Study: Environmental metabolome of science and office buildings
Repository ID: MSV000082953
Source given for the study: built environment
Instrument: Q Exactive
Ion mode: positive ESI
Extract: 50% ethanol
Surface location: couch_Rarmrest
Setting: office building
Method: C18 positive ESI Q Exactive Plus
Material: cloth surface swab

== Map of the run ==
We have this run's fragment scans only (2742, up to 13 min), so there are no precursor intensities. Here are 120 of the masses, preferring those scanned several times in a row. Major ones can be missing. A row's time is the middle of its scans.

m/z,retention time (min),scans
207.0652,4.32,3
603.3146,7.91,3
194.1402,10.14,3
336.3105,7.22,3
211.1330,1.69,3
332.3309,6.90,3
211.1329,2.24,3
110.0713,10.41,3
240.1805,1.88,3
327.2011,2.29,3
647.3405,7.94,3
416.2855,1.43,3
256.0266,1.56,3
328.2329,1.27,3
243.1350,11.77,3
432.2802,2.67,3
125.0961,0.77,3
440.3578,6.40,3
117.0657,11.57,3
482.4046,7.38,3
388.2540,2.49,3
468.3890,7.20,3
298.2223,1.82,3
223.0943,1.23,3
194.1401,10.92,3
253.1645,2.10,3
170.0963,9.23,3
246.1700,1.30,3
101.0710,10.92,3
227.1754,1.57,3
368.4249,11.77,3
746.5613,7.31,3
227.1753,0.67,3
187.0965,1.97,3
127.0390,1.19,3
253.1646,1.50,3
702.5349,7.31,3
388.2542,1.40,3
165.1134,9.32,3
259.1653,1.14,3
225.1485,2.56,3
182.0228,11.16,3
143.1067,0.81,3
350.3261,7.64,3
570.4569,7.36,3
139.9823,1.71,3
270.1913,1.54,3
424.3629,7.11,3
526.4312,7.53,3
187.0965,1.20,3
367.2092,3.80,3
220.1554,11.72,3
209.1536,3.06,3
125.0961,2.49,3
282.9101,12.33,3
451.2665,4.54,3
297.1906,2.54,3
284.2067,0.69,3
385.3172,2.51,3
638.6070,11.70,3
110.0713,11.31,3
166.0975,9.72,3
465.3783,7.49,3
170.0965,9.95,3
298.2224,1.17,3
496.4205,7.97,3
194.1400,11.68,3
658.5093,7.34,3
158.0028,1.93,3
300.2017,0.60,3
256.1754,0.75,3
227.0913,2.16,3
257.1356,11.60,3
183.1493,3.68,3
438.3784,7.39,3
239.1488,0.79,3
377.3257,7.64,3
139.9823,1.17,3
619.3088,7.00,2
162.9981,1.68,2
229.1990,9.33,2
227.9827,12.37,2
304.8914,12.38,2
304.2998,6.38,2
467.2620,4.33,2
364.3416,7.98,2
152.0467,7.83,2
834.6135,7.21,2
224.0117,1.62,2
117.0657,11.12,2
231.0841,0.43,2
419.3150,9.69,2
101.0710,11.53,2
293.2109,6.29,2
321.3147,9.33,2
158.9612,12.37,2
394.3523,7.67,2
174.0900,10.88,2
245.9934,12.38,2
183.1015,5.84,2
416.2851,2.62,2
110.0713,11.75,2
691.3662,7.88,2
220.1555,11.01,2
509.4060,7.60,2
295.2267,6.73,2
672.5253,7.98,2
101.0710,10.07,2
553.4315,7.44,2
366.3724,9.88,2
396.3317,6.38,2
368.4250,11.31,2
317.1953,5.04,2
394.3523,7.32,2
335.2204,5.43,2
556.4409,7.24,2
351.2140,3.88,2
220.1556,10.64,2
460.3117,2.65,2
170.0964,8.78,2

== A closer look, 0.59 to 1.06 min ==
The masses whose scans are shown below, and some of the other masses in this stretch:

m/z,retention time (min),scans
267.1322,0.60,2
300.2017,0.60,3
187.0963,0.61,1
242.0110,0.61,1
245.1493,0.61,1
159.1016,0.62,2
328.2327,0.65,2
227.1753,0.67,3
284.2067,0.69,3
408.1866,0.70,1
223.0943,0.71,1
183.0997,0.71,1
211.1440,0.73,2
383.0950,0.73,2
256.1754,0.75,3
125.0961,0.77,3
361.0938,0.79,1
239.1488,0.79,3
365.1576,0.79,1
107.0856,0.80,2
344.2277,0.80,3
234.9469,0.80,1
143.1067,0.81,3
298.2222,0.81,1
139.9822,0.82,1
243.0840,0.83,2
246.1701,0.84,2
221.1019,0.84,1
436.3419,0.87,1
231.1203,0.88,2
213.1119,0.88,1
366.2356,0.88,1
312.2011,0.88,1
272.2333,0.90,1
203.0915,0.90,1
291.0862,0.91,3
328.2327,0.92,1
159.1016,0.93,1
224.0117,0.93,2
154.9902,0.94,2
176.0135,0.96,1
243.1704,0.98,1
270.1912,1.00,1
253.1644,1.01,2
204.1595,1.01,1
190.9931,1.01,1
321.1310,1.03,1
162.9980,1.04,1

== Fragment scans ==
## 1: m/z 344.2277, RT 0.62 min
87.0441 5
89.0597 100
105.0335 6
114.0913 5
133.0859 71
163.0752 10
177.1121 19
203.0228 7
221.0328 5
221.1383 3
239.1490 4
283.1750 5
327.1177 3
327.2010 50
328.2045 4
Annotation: heptaethylene glycol, OCCOCCOCCOCCOCCOCCOCCO; C14H30O8, [M+NH4]+. No standard was run. Class: Organooxygen compounds.
Candidates for C14H30O8 [M+NH4]+, with the chance of each:
heptaethylene glycol, OCCOCCOCCOCCOCCOCCOCCO (0.94)
something else (0.06)
Peaks:
m/z 327.2010 C14H31O8+ (NH3 lost)
m/z 283.1750 C12H27O7+ (C2H7NO lost)
m/z 177.1121 C8H17O4+
m/z 163.0752 C10H11O2+
m/z 133.0859 C6H13O3+
m/z 105.0335 C7H5O+
m/z 89.0597 C4H9O2+
m/z 87.0441 C4H7O2+

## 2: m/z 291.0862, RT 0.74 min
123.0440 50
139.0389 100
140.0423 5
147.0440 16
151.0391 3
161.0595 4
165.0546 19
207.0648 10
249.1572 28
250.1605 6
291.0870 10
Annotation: [M+H]+ of epicatechin (C15H14O6); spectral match. Oc1cc(O)c2c(c1)OC(c1ccc(O)c(O)c1)C(O)C2 Alternative with the same formula: 3`,4,4`,5,7-Pentahydroxyflavan (Oc1cc(O)c2c(c1)OC(c1ccc(O)c(O)c1)CC2O). Class: Phenylpropanoids and polyketides / Flavonoids.
Peaks:
m/z 291.0870 C15H15O6+ (precursor)
m/z 207.0648 C11H11O4+ (C4H4O2 lost)
m/z 165.0546 C9H9O3+
m/z 161.0595 C10H9O2+
m/z 151.0391 C8H7O3+
m/z 147.0440 C9H7O2+
m/z 139.0389 C7H7O3+
m/z 123.0440 C7H7O2+

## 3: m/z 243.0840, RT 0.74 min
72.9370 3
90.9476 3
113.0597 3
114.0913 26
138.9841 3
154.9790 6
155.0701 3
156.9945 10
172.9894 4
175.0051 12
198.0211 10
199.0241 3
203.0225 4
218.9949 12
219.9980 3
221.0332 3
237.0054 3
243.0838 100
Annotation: Composition C9H16NaO6+; not identified further. Another ion of the same compound would help confirm this.

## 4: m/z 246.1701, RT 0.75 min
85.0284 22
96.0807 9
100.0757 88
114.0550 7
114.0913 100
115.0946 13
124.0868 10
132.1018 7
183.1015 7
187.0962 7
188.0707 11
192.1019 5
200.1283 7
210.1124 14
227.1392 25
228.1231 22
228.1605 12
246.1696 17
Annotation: Composition C12H24NO4+; not identified further.
Peaks:
m/z 246.1696 C12H24NO4+ (precursor)
m/z 200.1283 C10H18NO3+ (C2H6O lost)
m/z 187.0962 C9H15O4+ (C3H9N lost)
m/z 183.1015 C10H15O3+
m/z 132.1018 C6H14NO2+
m/z 114.0913 C6H12NO+
m/z 114.0550 C5H8NO2+
m/z 100.0757 C5H10NO+
m/z 96.0807 C6H10N+
m/z 85.0284 C4H5O2+

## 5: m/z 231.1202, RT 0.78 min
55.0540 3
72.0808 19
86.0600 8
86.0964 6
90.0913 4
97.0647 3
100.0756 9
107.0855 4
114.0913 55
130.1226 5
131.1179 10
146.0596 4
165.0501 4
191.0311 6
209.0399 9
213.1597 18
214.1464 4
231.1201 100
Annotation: Small ions: 114.0913 C6H12NO+, 107.0855 C8H11+, 100.0756 C5H10NO+, 90.0913 C4H12NO+, 86.0964 C5H12N+, 86.0600 C4H8NO+, 72.0808 C4H10N+, 55.0540 C4H7+.

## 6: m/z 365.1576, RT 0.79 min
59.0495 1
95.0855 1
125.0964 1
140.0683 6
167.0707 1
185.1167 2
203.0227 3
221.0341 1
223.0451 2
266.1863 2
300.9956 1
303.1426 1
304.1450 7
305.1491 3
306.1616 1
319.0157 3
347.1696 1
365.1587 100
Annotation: Composition C14H30KO8+; not identified further. Another ion of the same compound would help confirm this.

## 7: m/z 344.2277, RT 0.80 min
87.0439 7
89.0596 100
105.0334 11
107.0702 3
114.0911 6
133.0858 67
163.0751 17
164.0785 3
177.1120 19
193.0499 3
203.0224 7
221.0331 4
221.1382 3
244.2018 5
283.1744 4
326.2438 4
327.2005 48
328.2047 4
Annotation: heptaethylene glycol, OCCOCCOCCOCCOCCOCCOCCO; C14H30O8, [M+NH4]+. No standard was run. Class: Organooxygen compounds.
Candidates for C14H30O8 [M+NH4]+, with the chance of each:
heptaethylene glycol, OCCOCCOCCOCCOCCOCCOCCO (0.93)
something else (0.07)
Peaks:
m/z 327.2005 C14H31O8+ (NH3 lost)
m/z 283.1744 C12H27O7+ (C2H7NO lost)
m/z 177.1120 C8H17O4+
m/z 163.0751 C10H11O2+
m/z 133.0858 C6H13O3+
m/z 105.0334 C7H5O+
m/z 89.0596 C4H9O2+
m/z 87.0439 C4H7O2+

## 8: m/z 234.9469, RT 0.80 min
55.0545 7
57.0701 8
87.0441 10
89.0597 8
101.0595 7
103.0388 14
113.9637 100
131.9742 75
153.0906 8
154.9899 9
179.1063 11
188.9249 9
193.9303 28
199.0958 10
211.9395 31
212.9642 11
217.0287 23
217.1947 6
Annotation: Likely inorganic or metal-containing ion. This scan alone may not settle the call.

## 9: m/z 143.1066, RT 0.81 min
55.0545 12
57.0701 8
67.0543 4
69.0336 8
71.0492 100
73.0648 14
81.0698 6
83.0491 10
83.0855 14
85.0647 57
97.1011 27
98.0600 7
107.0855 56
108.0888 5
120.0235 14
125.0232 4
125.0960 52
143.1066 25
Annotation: Composition C8H15O2+; not identified further.
Peaks:
m/z 143.1066 C8H15O2+ (precursor)
m/z 125.0960 C8H13O+ (H2O lost)
m/z 107.0855 C8H11+ (2 H2O lost)
m/z 97.1011 C7H13+ (CH2O2 lost)
m/z 85.0647 C5H9O+ (C3H6O lost)
m/z 83.0855 C6H11+ (C2H4O2 lost)
m/z 83.0491 C5H7O+ (C3H8O lost)
m/z 81.0698 C6H9+ (C2H6O2 lost)
m/z 73.0648 C4H9O+ (C4H6O lost)
m/z 71.0492 C4H7O+ (C4H8O lost)
m/z 69.0336 C4H5O+ (C4H10O lost)
m/z 57.0701 C4H9+ (C4H6O2 lost)
m/z 55.0545 C4H7+ (C4H8O2 lost)

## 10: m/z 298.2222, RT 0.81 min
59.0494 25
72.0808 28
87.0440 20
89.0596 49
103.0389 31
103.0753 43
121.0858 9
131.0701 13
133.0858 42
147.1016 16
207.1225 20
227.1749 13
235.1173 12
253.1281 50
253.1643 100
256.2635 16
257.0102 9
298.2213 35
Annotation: Tentative composition C13H32NO6+.
Peaks:
m/z 298.2213 C13H32NO6+ (precursor)
m/z 253.1643 C11H25O6+ (C2H7N lost)
m/z 147.1016 C7H15O3+
m/z 133.0858 C6H13O3+
m/z 131.0701 C6H11O3+
m/z 121.0858 C5H13O3+
m/z 103.0753 C5H11O2+
m/z 103.0389 C4H7O3+
m/z 89.0596 C4H9O2+
m/z 87.0440 C4H7O2+
m/z 59.0494 C3H7O+

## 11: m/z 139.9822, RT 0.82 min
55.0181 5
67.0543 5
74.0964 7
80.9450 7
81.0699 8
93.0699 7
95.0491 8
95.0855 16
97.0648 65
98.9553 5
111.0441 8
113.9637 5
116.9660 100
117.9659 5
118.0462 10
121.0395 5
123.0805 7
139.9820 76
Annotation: No annotation.

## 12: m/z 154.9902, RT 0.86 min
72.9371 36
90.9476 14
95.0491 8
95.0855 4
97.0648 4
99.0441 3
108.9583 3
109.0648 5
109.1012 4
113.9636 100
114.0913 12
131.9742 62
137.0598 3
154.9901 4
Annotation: Likely inorganic or metal-containing ion.

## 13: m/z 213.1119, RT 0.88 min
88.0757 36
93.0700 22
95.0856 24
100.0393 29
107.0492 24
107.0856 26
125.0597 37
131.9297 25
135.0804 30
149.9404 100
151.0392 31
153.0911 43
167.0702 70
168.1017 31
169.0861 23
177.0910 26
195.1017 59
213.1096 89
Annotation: Losses from the precursor: H2O to 195.1017, 2 H2O to 177.0910, C2H6O to 167.0702, C2H4O2 to 153.0911. Small ions: 169.0861 C9H13O3+, 153.0911 C9H13O2+, 135.0804 C9H11O+, 125.0597 C7H9O2+, 107.0856 C8H11+, 107.0492 C7H7O+, 95.0856 C7H11+, 93.0700 C7H9+, 88.0757 C4H10NO+.

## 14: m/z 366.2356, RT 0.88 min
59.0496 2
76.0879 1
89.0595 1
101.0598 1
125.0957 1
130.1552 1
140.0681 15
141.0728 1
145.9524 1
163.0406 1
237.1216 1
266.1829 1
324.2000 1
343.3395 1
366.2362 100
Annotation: Small ions: 125.0957 C8H13O+, 101.0598 C5H9O2+, 89.0595 C4H9O2+, 59.0496 C3H7O+.

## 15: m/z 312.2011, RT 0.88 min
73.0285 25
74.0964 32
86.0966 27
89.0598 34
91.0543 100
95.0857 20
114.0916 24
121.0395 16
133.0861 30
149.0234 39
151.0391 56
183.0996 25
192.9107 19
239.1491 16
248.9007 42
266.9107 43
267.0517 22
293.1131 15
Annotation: Small ions: 133.0861 C6H13O3+, 114.0916 C6H12NO+, 95.0857 C7H11+, 91.0543 C7H7+, 89.0598 C4H9O2+, 86.0966 C5H12N+, 74.0964 C4H12N+, 73.0285 C3H5O2+.

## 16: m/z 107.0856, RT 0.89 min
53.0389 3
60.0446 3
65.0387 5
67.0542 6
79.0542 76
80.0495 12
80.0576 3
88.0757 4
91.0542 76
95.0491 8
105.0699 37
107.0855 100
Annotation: Composition C8H11+; not identified further. May be an in-source fragment.
Peaks:
m/z 107.0855 C8H11+ (precursor)
m/z 91.0542 C7H7+ (CH4 lost)
m/z 79.0542 C6H7+ (C2H4 lost)
m/z 67.0542 C5H7+ (C3H4 lost)
m/z 65.0387 C5H5+ (C3H6 lost)

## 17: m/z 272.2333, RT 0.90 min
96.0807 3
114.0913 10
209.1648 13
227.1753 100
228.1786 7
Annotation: Losses from the precursor: C2H7N to 227.1753. Tentative formulas, best first: C14H30N3O2+ 0.80. Top candidate: [M+H]+ of C14H29N3O2. Assuming C14H30N3O2+: assigned ions: 227.1753 C12H23N2O2+, 209.1648 C12H21N2O+, 114.0913 C6H12NO+.

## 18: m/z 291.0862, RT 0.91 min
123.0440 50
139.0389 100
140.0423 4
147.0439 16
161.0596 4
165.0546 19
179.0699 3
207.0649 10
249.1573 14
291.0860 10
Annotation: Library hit: epicatechin; C15H14O6; [M+H]+; Oc1cc(O)c2c(c1)OC(c1ccc(O)c(O)c1)C(O)C2. Ambiguous: 3`,4,4`,5,7-Pentahydroxyflavan (Oc1cc(O)c2c(c1)OC(c1ccc(O)c(O)c1)CC2O) fits too.
Peaks:
m/z 291.0860 C15H15O6+ (precursor)
m/z 207.0649 C11H11O4+ (C4H4O2 lost)
m/z 179.0699 C10H11O3+
m/z 165.0546 C9H9O3+
m/z 161.0596 C10H9O2+
m/z 147.0439 C9H7O2+
m/z 139.0389 C7H7O3+
m/z 123.0440 C7H7O2+

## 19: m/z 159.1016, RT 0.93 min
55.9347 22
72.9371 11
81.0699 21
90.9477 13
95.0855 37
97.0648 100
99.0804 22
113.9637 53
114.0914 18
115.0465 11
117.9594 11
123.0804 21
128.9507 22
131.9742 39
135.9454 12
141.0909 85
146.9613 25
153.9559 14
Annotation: Likely formula C8H14O3 ([M+H]+, ion C8H15O3+).
Peaks:
m/z 141.0909 C8H13O2+ (H2O lost)
m/z 123.0804 C8H11O+ (2 H2O lost)
m/z 99.0804 C6H11O+ (C2H4O2 lost)
m/z 97.0648 C6H9O+ (C2H6O2 lost)
m/z 95.0855 C7H11+ (CH2O2 + H2O lost)
m/z 81.0699 C6H9+ (C2H6O3 lost)

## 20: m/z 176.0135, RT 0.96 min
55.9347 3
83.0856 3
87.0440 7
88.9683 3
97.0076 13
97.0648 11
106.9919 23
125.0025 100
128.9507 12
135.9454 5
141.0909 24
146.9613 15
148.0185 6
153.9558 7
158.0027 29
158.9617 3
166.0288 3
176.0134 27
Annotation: Losses from the precursor: H2O to 158.0027.

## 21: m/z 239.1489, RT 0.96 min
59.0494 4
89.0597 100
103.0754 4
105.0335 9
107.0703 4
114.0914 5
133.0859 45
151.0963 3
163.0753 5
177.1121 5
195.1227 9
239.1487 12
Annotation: Likely pentaethylene glycol, OCCOCCOCCOCCOCCO or a close isomer (C10H22O6, [M+H]+). Class: Organooxygen compounds.
Candidates for C10H22O6 [M+H]+, with the chance of each:
pentaethylene glycol, OCCOCCOCCOCCOCCO (0.39)
something else (0.61)
Peaks:
m/z 239.1487 C10H23O6+ (precursor)
m/z 195.1227 C8H19O5+ (C2H4O lost)
m/z 177.1121 C8H17O4+ (C2H6O2 lost)
m/z 133.0859 C6H13O3+
m/z 107.0703 C4H11O3+
m/z 105.0335 C7H5O+
m/z 103.0754 C5H11O2+
m/z 89.0597 C4H9O2+

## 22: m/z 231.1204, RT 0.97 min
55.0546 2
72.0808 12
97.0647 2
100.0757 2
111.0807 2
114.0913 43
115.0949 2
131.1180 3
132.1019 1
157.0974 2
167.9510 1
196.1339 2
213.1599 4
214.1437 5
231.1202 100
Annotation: Composition C9H20NaO5+; not identified further. Another ion of the same compound would help confirm this.

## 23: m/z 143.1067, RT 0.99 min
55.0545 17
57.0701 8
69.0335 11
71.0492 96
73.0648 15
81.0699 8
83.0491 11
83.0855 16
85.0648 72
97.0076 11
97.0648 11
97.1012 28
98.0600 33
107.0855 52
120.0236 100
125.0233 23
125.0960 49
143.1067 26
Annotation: Composition C8H15O2+; not identified further.
Peaks:
m/z 143.1067 C8H15O2+ (precursor)
m/z 125.0960 C8H13O+ (H2O lost)
m/z 107.0855 C8H11+ (2 H2O lost)
m/z 97.1012 C7H13+ (CH2O2 lost)
m/z 97.0648 C6H9O+ (C2H6O lost)
m/z 85.0648 C5H9O+ (C3H6O lost)
m/z 83.0855 C6H11+ (C2H4O2 lost)
m/z 83.0491 C5H7O+ (C3H8O lost)
m/z 81.0699 C6H9+ (C2H6O2 lost)
m/z 73.0648 C4H9O+ (C4H6O lost)
m/z 71.0492 C4H7O+ (C4H8O lost)
m/z 69.0335 C4H5O+ (C4H10O lost)
m/z 57.0701 C4H9+ (C4H6O2 lost)
m/z 55.0545 C4H7+ (C4H8O2 lost)

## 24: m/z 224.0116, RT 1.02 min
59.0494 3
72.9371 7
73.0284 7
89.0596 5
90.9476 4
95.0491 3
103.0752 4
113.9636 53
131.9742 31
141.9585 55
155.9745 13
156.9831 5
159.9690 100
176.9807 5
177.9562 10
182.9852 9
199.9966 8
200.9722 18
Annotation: Reads as iron adduct ion (FeC7H10N3O2+).

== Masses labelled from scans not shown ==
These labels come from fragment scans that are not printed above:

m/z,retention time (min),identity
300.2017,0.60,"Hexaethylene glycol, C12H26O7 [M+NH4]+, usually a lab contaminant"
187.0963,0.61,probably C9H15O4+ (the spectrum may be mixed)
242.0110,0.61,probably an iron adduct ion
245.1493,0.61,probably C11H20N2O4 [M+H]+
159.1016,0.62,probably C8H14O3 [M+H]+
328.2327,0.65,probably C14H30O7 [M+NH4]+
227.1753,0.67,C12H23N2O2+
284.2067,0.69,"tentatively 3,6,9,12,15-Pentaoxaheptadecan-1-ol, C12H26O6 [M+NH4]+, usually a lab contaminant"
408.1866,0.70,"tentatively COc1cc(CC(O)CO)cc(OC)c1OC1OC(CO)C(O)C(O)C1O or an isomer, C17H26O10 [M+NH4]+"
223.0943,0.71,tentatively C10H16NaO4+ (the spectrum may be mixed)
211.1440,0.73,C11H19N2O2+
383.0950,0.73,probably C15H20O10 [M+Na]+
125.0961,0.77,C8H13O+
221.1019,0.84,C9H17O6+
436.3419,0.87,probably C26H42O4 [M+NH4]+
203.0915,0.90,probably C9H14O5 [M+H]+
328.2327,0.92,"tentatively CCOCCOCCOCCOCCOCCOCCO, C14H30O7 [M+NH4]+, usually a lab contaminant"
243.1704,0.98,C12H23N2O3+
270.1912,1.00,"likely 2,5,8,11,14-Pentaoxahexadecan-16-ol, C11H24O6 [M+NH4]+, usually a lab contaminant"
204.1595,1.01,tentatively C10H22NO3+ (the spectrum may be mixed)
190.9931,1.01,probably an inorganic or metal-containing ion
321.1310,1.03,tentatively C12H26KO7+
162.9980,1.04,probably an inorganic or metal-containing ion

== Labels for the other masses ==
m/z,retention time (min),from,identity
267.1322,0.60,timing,probably [M+Na]+ of the molecule that gives 245.1493 (C11H20N2O4)
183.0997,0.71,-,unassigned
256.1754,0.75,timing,"probably [M+NH4]+ of the molecule that gives 239.1488 (likely pentaethylene glycol or an isomer), usually a lab contaminant"
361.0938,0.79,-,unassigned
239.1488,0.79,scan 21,"likely pentaethylene glycol or an isomer, C10H22O6 [M+H]+, usually a lab contaminant"
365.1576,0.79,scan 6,probably C14H30KO8+
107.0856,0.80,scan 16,C8H11+
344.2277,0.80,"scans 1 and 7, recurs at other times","heptaethylene glycol, C14H30O8 [M+NH4]+, usually a lab contaminant (perhaps background, or a peak's tail)"
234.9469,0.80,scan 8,probably an inorganic or metal-containing ion
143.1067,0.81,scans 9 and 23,C8H15O2+
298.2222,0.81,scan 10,tentatively C13H32NO6+
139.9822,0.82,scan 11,unassigned
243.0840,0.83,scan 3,probably C9H16NaO6+
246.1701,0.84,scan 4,C12H24NO4+
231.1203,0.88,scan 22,probably C9H20NaO5+
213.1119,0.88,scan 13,unassigned
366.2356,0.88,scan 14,unassigned
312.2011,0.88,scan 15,unassigned
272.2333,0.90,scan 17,unassigned
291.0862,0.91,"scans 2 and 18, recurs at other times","putatively epicatechin or an isomer, C15H14O6 [M+H]+ (perhaps background, or a peak's tail)"
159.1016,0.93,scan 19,probably C8H14O3 [M+H]+
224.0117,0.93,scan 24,probably an iron adduct ion
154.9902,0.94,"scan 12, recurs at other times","probably an inorganic or metal-containing ion (perhaps background, or a peak's tail)"
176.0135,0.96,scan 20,unassigned
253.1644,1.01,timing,"probably [M+H]+ of the molecule that gives 270.1912 (likely 2,5,8,11,14-Pentaoxahexadecan-16-ol), usually a lab contaminant"

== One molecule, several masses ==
- At 0.61 min, 2 masses probably come from one molecule, C11H20N2O4: 245.1493 [M+H]+ and 267.1322 [M+Na]+.
- At 0.79 min, 2 masses probably come from one molecule, likely pentaethylene glycol or an isomer (C10H22O6), usually a lab contaminant: 239.1488 [M+H]+ and 256.1754 [M+NH4]+.
- At 1.00 min, 2 masses probably come from one molecule, likely 2,5,8,11,14-Pentaoxahexadecan-16-ol (C11H24O6), usually a lab contaminant: 270.1912 [M+NH4]+ and 253.1644 [M+H]+.